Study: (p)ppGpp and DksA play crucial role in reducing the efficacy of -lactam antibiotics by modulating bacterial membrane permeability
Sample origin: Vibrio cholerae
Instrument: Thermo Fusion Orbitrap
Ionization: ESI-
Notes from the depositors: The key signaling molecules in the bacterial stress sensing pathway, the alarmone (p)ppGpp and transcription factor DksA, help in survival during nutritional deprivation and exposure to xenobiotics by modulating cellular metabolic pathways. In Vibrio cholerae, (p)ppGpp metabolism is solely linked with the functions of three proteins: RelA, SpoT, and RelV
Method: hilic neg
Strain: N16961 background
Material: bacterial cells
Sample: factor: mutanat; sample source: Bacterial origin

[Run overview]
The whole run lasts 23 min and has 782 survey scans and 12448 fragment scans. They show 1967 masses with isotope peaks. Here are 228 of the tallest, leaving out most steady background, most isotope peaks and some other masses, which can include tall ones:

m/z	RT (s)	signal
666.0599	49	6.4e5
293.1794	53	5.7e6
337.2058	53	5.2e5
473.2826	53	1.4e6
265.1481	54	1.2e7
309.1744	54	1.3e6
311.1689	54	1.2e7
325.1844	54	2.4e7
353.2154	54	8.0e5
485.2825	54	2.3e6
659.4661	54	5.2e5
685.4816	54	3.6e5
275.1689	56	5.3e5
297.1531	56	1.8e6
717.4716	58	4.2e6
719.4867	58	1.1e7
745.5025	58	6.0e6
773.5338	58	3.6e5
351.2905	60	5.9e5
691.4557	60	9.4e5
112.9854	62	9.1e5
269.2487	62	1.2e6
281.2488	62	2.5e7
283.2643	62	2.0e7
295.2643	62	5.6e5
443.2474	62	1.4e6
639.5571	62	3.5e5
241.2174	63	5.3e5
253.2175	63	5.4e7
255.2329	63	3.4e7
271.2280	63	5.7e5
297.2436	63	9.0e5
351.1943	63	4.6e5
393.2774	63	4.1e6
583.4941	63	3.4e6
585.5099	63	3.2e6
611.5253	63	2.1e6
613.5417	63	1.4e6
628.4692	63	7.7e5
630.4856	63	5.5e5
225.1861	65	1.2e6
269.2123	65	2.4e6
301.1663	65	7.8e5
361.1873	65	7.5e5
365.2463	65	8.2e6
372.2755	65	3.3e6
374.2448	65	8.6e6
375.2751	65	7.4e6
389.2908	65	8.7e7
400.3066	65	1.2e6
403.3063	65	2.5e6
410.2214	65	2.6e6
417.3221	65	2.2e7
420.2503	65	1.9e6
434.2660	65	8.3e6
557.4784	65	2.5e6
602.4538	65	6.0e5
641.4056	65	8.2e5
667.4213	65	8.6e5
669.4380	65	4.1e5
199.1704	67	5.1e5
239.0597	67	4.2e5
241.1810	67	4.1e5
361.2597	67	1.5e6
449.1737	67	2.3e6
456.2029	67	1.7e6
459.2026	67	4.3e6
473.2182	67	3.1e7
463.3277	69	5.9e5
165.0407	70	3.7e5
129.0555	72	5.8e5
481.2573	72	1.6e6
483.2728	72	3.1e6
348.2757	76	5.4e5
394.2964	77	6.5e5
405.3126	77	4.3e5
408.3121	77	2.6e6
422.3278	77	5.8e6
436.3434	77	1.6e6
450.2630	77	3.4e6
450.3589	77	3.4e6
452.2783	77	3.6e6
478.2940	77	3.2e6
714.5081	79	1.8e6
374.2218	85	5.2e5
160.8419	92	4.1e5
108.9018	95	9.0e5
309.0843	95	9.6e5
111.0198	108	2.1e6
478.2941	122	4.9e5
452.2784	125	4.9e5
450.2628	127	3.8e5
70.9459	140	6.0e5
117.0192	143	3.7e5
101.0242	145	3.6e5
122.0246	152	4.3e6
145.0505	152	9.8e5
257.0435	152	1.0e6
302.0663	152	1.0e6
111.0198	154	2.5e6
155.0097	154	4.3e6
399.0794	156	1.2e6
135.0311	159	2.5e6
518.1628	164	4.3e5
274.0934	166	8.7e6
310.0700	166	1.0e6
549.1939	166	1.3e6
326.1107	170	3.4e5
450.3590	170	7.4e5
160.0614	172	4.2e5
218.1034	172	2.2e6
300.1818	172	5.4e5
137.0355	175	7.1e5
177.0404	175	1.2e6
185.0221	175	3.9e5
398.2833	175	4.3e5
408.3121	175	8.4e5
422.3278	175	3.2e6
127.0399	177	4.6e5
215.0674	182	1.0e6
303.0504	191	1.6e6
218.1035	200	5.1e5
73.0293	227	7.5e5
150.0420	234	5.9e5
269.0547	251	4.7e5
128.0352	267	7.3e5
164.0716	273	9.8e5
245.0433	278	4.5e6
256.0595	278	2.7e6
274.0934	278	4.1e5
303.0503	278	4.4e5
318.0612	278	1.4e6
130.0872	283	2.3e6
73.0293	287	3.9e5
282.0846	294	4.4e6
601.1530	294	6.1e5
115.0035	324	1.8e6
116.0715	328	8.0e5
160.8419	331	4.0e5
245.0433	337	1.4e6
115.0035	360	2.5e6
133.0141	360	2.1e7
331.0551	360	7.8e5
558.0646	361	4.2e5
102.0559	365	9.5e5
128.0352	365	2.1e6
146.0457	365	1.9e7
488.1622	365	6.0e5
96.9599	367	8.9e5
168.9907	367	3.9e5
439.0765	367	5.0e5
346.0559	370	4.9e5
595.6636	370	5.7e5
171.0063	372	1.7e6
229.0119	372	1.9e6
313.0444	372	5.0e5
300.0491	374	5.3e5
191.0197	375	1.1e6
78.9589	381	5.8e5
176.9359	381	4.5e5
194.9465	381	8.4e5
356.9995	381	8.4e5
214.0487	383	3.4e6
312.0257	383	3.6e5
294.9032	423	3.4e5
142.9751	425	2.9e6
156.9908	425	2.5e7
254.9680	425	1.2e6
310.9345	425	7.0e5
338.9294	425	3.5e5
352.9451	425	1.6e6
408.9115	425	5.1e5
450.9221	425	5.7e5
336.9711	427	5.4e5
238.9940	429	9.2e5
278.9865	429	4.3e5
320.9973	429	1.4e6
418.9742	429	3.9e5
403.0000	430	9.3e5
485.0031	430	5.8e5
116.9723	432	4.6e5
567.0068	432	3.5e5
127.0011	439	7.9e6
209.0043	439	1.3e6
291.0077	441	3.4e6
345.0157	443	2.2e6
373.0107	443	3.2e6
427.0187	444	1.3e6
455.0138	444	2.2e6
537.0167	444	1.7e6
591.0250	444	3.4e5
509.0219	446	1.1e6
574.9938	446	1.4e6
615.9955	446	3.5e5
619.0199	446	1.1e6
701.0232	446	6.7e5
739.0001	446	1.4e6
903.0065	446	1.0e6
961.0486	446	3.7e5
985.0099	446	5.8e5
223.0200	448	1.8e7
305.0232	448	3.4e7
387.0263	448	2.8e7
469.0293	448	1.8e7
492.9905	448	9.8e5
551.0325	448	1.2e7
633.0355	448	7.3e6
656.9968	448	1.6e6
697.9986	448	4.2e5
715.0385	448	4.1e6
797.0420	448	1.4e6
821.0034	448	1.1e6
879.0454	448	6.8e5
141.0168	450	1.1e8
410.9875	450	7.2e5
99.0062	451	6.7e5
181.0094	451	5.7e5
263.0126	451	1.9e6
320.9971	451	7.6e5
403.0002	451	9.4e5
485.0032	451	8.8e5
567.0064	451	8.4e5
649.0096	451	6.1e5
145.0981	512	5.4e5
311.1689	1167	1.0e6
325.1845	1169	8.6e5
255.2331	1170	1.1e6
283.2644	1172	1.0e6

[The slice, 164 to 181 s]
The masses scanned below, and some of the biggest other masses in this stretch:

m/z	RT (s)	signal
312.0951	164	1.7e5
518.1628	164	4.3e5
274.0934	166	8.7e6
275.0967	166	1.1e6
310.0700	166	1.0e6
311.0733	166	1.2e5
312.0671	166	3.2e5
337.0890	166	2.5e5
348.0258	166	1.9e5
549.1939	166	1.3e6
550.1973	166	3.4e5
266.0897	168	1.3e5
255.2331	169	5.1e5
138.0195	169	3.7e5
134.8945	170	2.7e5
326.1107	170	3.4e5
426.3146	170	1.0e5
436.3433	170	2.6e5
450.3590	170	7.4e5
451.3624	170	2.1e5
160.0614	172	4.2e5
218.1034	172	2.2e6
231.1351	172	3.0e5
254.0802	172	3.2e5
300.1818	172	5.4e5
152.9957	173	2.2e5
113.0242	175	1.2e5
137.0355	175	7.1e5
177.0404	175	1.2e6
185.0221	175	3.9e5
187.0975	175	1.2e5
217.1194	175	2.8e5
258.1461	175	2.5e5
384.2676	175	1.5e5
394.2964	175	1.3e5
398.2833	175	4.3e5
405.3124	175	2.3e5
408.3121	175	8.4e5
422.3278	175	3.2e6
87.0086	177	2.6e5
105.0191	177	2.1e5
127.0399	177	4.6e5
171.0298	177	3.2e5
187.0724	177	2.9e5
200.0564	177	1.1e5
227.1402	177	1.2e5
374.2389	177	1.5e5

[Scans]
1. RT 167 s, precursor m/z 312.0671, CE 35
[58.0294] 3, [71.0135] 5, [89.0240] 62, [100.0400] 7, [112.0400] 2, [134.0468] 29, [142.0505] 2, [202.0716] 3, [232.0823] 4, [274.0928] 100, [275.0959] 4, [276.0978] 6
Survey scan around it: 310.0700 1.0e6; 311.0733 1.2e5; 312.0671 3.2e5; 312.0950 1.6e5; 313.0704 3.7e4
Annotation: C11H17ClNO7-; most likely C11H17NO7 as [M+Cl]-. No structure assigned. The selected precursor is its M+2 isotope peak. (p = 0.84)

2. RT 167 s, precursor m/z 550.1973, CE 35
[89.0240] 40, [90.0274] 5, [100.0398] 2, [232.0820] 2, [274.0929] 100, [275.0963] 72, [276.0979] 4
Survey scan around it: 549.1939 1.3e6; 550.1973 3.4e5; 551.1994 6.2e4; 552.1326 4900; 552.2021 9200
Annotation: Ion formula probably C22H33N2O14-. The selected precursor is its M+1 isotope peak. (p = 0.90)

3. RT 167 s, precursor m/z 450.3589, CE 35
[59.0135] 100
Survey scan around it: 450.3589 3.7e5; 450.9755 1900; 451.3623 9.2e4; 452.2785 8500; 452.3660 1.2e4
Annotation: Ion formula probably C27H48NO4-. (p = 0.82).
Peak formulas, by exact mass: m/z 59.0135 C2H3O2-

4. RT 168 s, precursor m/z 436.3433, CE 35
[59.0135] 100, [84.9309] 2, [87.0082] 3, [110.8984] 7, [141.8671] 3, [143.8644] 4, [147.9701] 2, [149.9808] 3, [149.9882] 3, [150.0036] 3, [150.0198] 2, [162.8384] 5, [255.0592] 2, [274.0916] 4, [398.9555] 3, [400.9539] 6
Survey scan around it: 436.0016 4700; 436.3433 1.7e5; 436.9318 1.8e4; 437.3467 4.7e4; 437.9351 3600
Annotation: Elutes with scan 3, and together they fit one molecule, C25H45NO2, as [M+CH3COO]- there and [M+HCOO]- here. That would make the ion C26H46NO4-.
Peak formulas, by exact mass: m/z 59.0135 C2H3O2-

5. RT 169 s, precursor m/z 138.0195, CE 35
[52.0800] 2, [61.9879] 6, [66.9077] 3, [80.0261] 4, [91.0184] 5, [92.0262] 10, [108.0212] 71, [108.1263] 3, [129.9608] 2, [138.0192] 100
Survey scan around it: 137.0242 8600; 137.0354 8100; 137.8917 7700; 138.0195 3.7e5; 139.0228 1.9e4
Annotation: C6H4NO3-; most likely C6H5NO3 as [M-H]-. No structure assigned.

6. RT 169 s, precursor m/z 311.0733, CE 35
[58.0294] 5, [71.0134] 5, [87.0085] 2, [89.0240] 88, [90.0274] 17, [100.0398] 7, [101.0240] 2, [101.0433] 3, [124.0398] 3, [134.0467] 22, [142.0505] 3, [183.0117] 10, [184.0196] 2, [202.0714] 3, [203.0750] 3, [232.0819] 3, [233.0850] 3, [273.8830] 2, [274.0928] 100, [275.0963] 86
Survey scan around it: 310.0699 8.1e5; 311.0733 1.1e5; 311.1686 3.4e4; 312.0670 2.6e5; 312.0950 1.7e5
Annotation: C11H17ClNO7-; most likely C11H17NO7 as [M+Cl]-. No structure assigned. The selected precursor is its M+1 isotope peak. (p = 0.84)

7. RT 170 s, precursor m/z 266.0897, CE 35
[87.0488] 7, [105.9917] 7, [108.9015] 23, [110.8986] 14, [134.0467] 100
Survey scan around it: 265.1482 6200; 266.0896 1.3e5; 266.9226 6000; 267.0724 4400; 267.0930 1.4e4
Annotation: Tentatively Adenosine, Nc1ncnc2c1ncn2C1OC(CO)C(O)C1O or a related isomer (C10H13N5O4, [M-H]-). (p = 0.62).
Candidates for C10H13N5O4 [M-H]-, with the chance of each: Adenosine, Nc1ncnc2c1ncn2C1OC(CO)C(O)C1O, p=0.33 | 4-(6-aminopurin-9-yl)-2-(hydroxymethyl)oxolane-3,4-diol, Nc1ncnc2c1ncn2C1(O)COC(CO)C1O, p=0.06 | something else, p=0.61
Peak formulas, by exact mass: m/z 134.0467 C5H4N5-

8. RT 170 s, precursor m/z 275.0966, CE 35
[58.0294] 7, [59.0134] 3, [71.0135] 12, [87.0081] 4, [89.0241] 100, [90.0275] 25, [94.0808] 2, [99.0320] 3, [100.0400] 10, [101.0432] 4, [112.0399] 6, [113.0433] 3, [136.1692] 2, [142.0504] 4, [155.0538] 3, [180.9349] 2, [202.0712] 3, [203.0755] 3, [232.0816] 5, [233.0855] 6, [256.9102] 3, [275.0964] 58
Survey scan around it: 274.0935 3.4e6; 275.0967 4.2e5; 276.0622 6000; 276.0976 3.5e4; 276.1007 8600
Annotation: C11H16NO7-; most likely C11H17NO7 as [M-H]-. No structure assigned. The selected precursor is its M+1 isotope peak. (p = 0.92)

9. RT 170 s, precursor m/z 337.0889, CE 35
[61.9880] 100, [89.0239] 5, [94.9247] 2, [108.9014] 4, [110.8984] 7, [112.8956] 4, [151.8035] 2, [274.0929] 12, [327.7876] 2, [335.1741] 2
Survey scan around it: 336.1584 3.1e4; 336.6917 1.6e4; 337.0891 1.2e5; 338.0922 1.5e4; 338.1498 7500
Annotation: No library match. Candidate ion formulas, none certain: C11H17N2O10- 0.81.

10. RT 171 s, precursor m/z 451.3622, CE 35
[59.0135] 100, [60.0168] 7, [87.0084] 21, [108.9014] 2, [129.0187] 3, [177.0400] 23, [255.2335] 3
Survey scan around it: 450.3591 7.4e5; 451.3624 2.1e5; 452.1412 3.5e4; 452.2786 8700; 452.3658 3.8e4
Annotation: Ion formula probably C27H48NO4-. The selected precursor is its M+1 isotope peak. (p = 0.80)

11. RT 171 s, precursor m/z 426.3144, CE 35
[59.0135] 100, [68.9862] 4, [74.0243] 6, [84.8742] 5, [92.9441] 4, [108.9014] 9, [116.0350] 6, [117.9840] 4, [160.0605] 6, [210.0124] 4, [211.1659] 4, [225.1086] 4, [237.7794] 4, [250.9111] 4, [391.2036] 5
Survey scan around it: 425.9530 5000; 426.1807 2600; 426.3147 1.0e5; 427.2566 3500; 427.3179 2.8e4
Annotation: Appears at about the same time as scan 3, and the two masses fit one molecule, C25H45NO2, as [M+CH3COO]- there and [M+Cl]- here. Going by this scan only: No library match. Candidate ion formulas, none certain: C25H45ClNO2- 0.34.

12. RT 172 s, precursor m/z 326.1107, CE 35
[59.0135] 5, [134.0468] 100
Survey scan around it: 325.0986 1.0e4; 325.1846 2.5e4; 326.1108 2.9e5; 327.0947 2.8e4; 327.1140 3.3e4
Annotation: Likely Adenosine, Nc1ncnc2c1ncn2C1OC(CO)C(O)C1O (C10H13N5O4, [M+CH3COO]-). (p = 0.72).
Candidates for C10H13N5O4 [M+CH3COO]-, with the chance of each: Adenosine, Nc1ncnc2c1ncn2C1OC(CO)C(O)C1O, p=0.72 | something else, p=0.28
Peak formulas, by exact mass: m/z 59.0135 C2H3O2- | m/z 134.0468 C5H4N5- deprotonated adenine

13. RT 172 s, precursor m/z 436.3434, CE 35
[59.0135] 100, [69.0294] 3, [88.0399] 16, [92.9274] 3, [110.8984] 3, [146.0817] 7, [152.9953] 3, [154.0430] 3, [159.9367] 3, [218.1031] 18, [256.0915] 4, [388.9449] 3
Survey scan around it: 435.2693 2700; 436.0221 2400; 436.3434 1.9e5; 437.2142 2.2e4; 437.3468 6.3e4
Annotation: Elutes with scan 3, and together they fit one molecule, C25H45NO2, as [M+CH3COO]- there and [M+HCOO]- here. That would make the ion C26H46NO4-.
Peak formulas, by exact mass: m/z 59.0135 C2H3O2- | m/z 88.0399 C3H6NO2- | m/z 146.0817 C6H12NO3-

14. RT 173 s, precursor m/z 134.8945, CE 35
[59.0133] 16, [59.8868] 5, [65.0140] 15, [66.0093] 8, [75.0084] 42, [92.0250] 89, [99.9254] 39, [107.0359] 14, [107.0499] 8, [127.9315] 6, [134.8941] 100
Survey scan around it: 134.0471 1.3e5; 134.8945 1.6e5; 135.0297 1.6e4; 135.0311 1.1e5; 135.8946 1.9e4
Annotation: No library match. Formula: undetermined. The spectrum may be mixed.

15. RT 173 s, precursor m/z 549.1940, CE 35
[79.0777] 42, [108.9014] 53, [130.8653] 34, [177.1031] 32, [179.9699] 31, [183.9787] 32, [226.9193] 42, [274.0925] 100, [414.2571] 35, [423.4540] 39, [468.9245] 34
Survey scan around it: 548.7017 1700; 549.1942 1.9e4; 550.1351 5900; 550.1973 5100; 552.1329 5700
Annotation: Ion formula C22H33N2O14-; adduct and structure open. This ion alone may not settle the call. Much of the strong signal is not assigned to this ion.

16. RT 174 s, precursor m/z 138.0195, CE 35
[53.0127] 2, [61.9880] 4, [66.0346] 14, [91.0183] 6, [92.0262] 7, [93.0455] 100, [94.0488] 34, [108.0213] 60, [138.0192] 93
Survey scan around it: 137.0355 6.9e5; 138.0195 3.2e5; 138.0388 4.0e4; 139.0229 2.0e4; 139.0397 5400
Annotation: C6H4NO3-; most likely C6H5NO3 as [M-H]-. No structure assigned.

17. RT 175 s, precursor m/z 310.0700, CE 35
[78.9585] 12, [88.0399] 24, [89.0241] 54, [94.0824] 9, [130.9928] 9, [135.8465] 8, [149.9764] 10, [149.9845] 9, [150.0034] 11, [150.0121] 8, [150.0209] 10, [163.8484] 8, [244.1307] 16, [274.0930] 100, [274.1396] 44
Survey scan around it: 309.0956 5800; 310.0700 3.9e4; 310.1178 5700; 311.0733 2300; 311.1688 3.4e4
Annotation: C11H17ClNO7-; most likely C11H17NO7 as [M+Cl]-. No structure assigned. This scan alone may not settle the call. (p = 0.84).
Candidates for C11H17NO7 [M+Cl]-, with the chance of each: CC(O)=NC1C2OCC(O2)C(O)C1OC(C)C(=O)O, p=0.39 | CC(=O)NC1C2COC(O2)C(O)C1OC(C)C(=O)O, p=0.03 | something else, p=0.58
Peak formulas, by exact mass: m/z 78.9585 CClO2- | m/z 88.0399 C3H6NO2- | m/z 89.0241 C3H5O3- | m/z 150.0034 C3H4NO6- | m/z 274.0930 C11H16NO7- (HCl lost)

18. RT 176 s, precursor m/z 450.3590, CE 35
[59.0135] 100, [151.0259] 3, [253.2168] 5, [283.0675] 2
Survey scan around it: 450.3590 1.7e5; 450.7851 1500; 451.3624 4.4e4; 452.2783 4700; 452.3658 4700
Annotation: Ion formula probably C27H48NO4-. (p = 0.82).
Peak formulas, by exact mass: m/z 59.0135 C2H3O2- | m/z 253.2168 C16H29O2-

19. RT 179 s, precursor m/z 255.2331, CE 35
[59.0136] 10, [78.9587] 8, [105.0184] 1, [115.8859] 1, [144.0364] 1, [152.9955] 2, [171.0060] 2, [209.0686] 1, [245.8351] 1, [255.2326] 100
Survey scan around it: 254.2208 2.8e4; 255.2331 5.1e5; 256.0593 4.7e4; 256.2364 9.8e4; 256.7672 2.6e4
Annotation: Ion formula probably C16H31O2-.

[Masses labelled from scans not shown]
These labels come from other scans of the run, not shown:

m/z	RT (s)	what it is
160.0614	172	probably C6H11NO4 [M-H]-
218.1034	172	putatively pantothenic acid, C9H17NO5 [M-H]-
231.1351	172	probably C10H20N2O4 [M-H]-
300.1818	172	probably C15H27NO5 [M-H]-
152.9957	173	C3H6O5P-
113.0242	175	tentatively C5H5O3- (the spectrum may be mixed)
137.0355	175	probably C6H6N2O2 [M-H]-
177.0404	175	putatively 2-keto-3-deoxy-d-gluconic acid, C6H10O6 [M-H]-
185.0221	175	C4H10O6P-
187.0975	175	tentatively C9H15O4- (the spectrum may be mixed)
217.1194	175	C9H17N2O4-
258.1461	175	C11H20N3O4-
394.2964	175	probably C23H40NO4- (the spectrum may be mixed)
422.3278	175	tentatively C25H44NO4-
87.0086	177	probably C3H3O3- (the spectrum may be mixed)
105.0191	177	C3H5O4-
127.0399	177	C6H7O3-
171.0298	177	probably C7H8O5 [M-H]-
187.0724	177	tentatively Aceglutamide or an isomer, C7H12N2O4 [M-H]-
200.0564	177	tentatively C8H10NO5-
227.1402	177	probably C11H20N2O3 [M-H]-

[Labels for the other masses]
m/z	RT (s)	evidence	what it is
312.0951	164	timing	probably [M+HCOO]- of the molecule that gives 326.1107 (likely Adenosine)
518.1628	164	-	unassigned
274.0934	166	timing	probably [M-H]- of the molecule that gives 310.0700 (C11H17NO7)
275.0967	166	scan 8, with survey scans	probably an isotope peak of 274.0934
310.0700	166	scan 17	probably C11H17NO7 [M+Cl]-
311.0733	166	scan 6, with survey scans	probably an isotope peak of 310.0700
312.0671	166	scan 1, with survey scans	probably an isotope peak of 310.0700
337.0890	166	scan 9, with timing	probably [M+NO3]- of the molecule that gives 310.0700 (C11H17NO7)
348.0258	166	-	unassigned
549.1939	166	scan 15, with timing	probably [2M-H]- of the molecule that gives 310.0700 (C11H17NO7)
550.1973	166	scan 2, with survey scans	probably an isotope peak of 549.1939
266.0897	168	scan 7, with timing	probably [M-H]- of the molecule that gives 326.1107 (likely Adenosine)
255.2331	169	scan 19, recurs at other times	tentatively C16H31O2- (perhaps background, or a peak's tail)
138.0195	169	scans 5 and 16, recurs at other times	probably C6H5NO3 [M-H]- (perhaps background, or a peak's tail)
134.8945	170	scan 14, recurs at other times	unassigned (perhaps background, or a peak's tail)
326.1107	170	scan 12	likely Adenosine, C10H13N5O4 [M+CH3COO]-
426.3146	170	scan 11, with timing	probably [M+Cl]- of the molecule that gives 450.3590 (tentatively C25H45NO2)
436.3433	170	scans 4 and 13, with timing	probably [M+HCOO]- of the molecule that gives 450.3590 (tentatively C25H45NO2)
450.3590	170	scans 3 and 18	tentatively C27H48NO4-, which with 436.3433 and 426.3146 fits [M+CH3COO]- of C25H45NO2
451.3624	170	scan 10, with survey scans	probably an isotope peak of 450.3590
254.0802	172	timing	probably [M+Cl]- of the molecule that gives 218.1034 (putatively pantothenic acid)
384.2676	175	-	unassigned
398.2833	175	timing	probably [M+Cl]- of the molecule that gives 422.3278 (tentatively C23H41NO2)
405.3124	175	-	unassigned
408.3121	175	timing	probably [M+HCOO]- of the molecule that gives 422.3278 (tentatively C23H41NO2)
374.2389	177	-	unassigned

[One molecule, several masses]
- At 166 s, 4 masses probably come from one molecule, C11H17NO7: 310.0700 [M+Cl]-, 274.0934 [M-H]-, 337.0890 [M+NO3]- and 549.1939 [2M-H]-.
- At 170 s, 3 masses probably come from one molecule, likely Adenosine (C10H13N5O4): 326.1107 [M+CH3COO]-, 266.0897 [M-H]- and 312.0951 [M+HCOO]-.
- At 170 s, 3 masses probably come from one molecule, C25H45NO2: 450.3590 [M+CH3COO]-, 436.3433 [M+HCOO]- and 426.3146 [M+Cl]-.
- At 172 s, 2 masses probably come from one molecule, putatively pantothenic acid (C9H17NO5): 218.1034 [M-H]- and 254.0802 [M+Cl]-.
- At 175 s, 3 masses probably come from one molecule, C23H41NO2: 422.3278 [M+CH3COO]-, 408.3121 [M+HCOO]- and 398.2833 [M+Cl]-.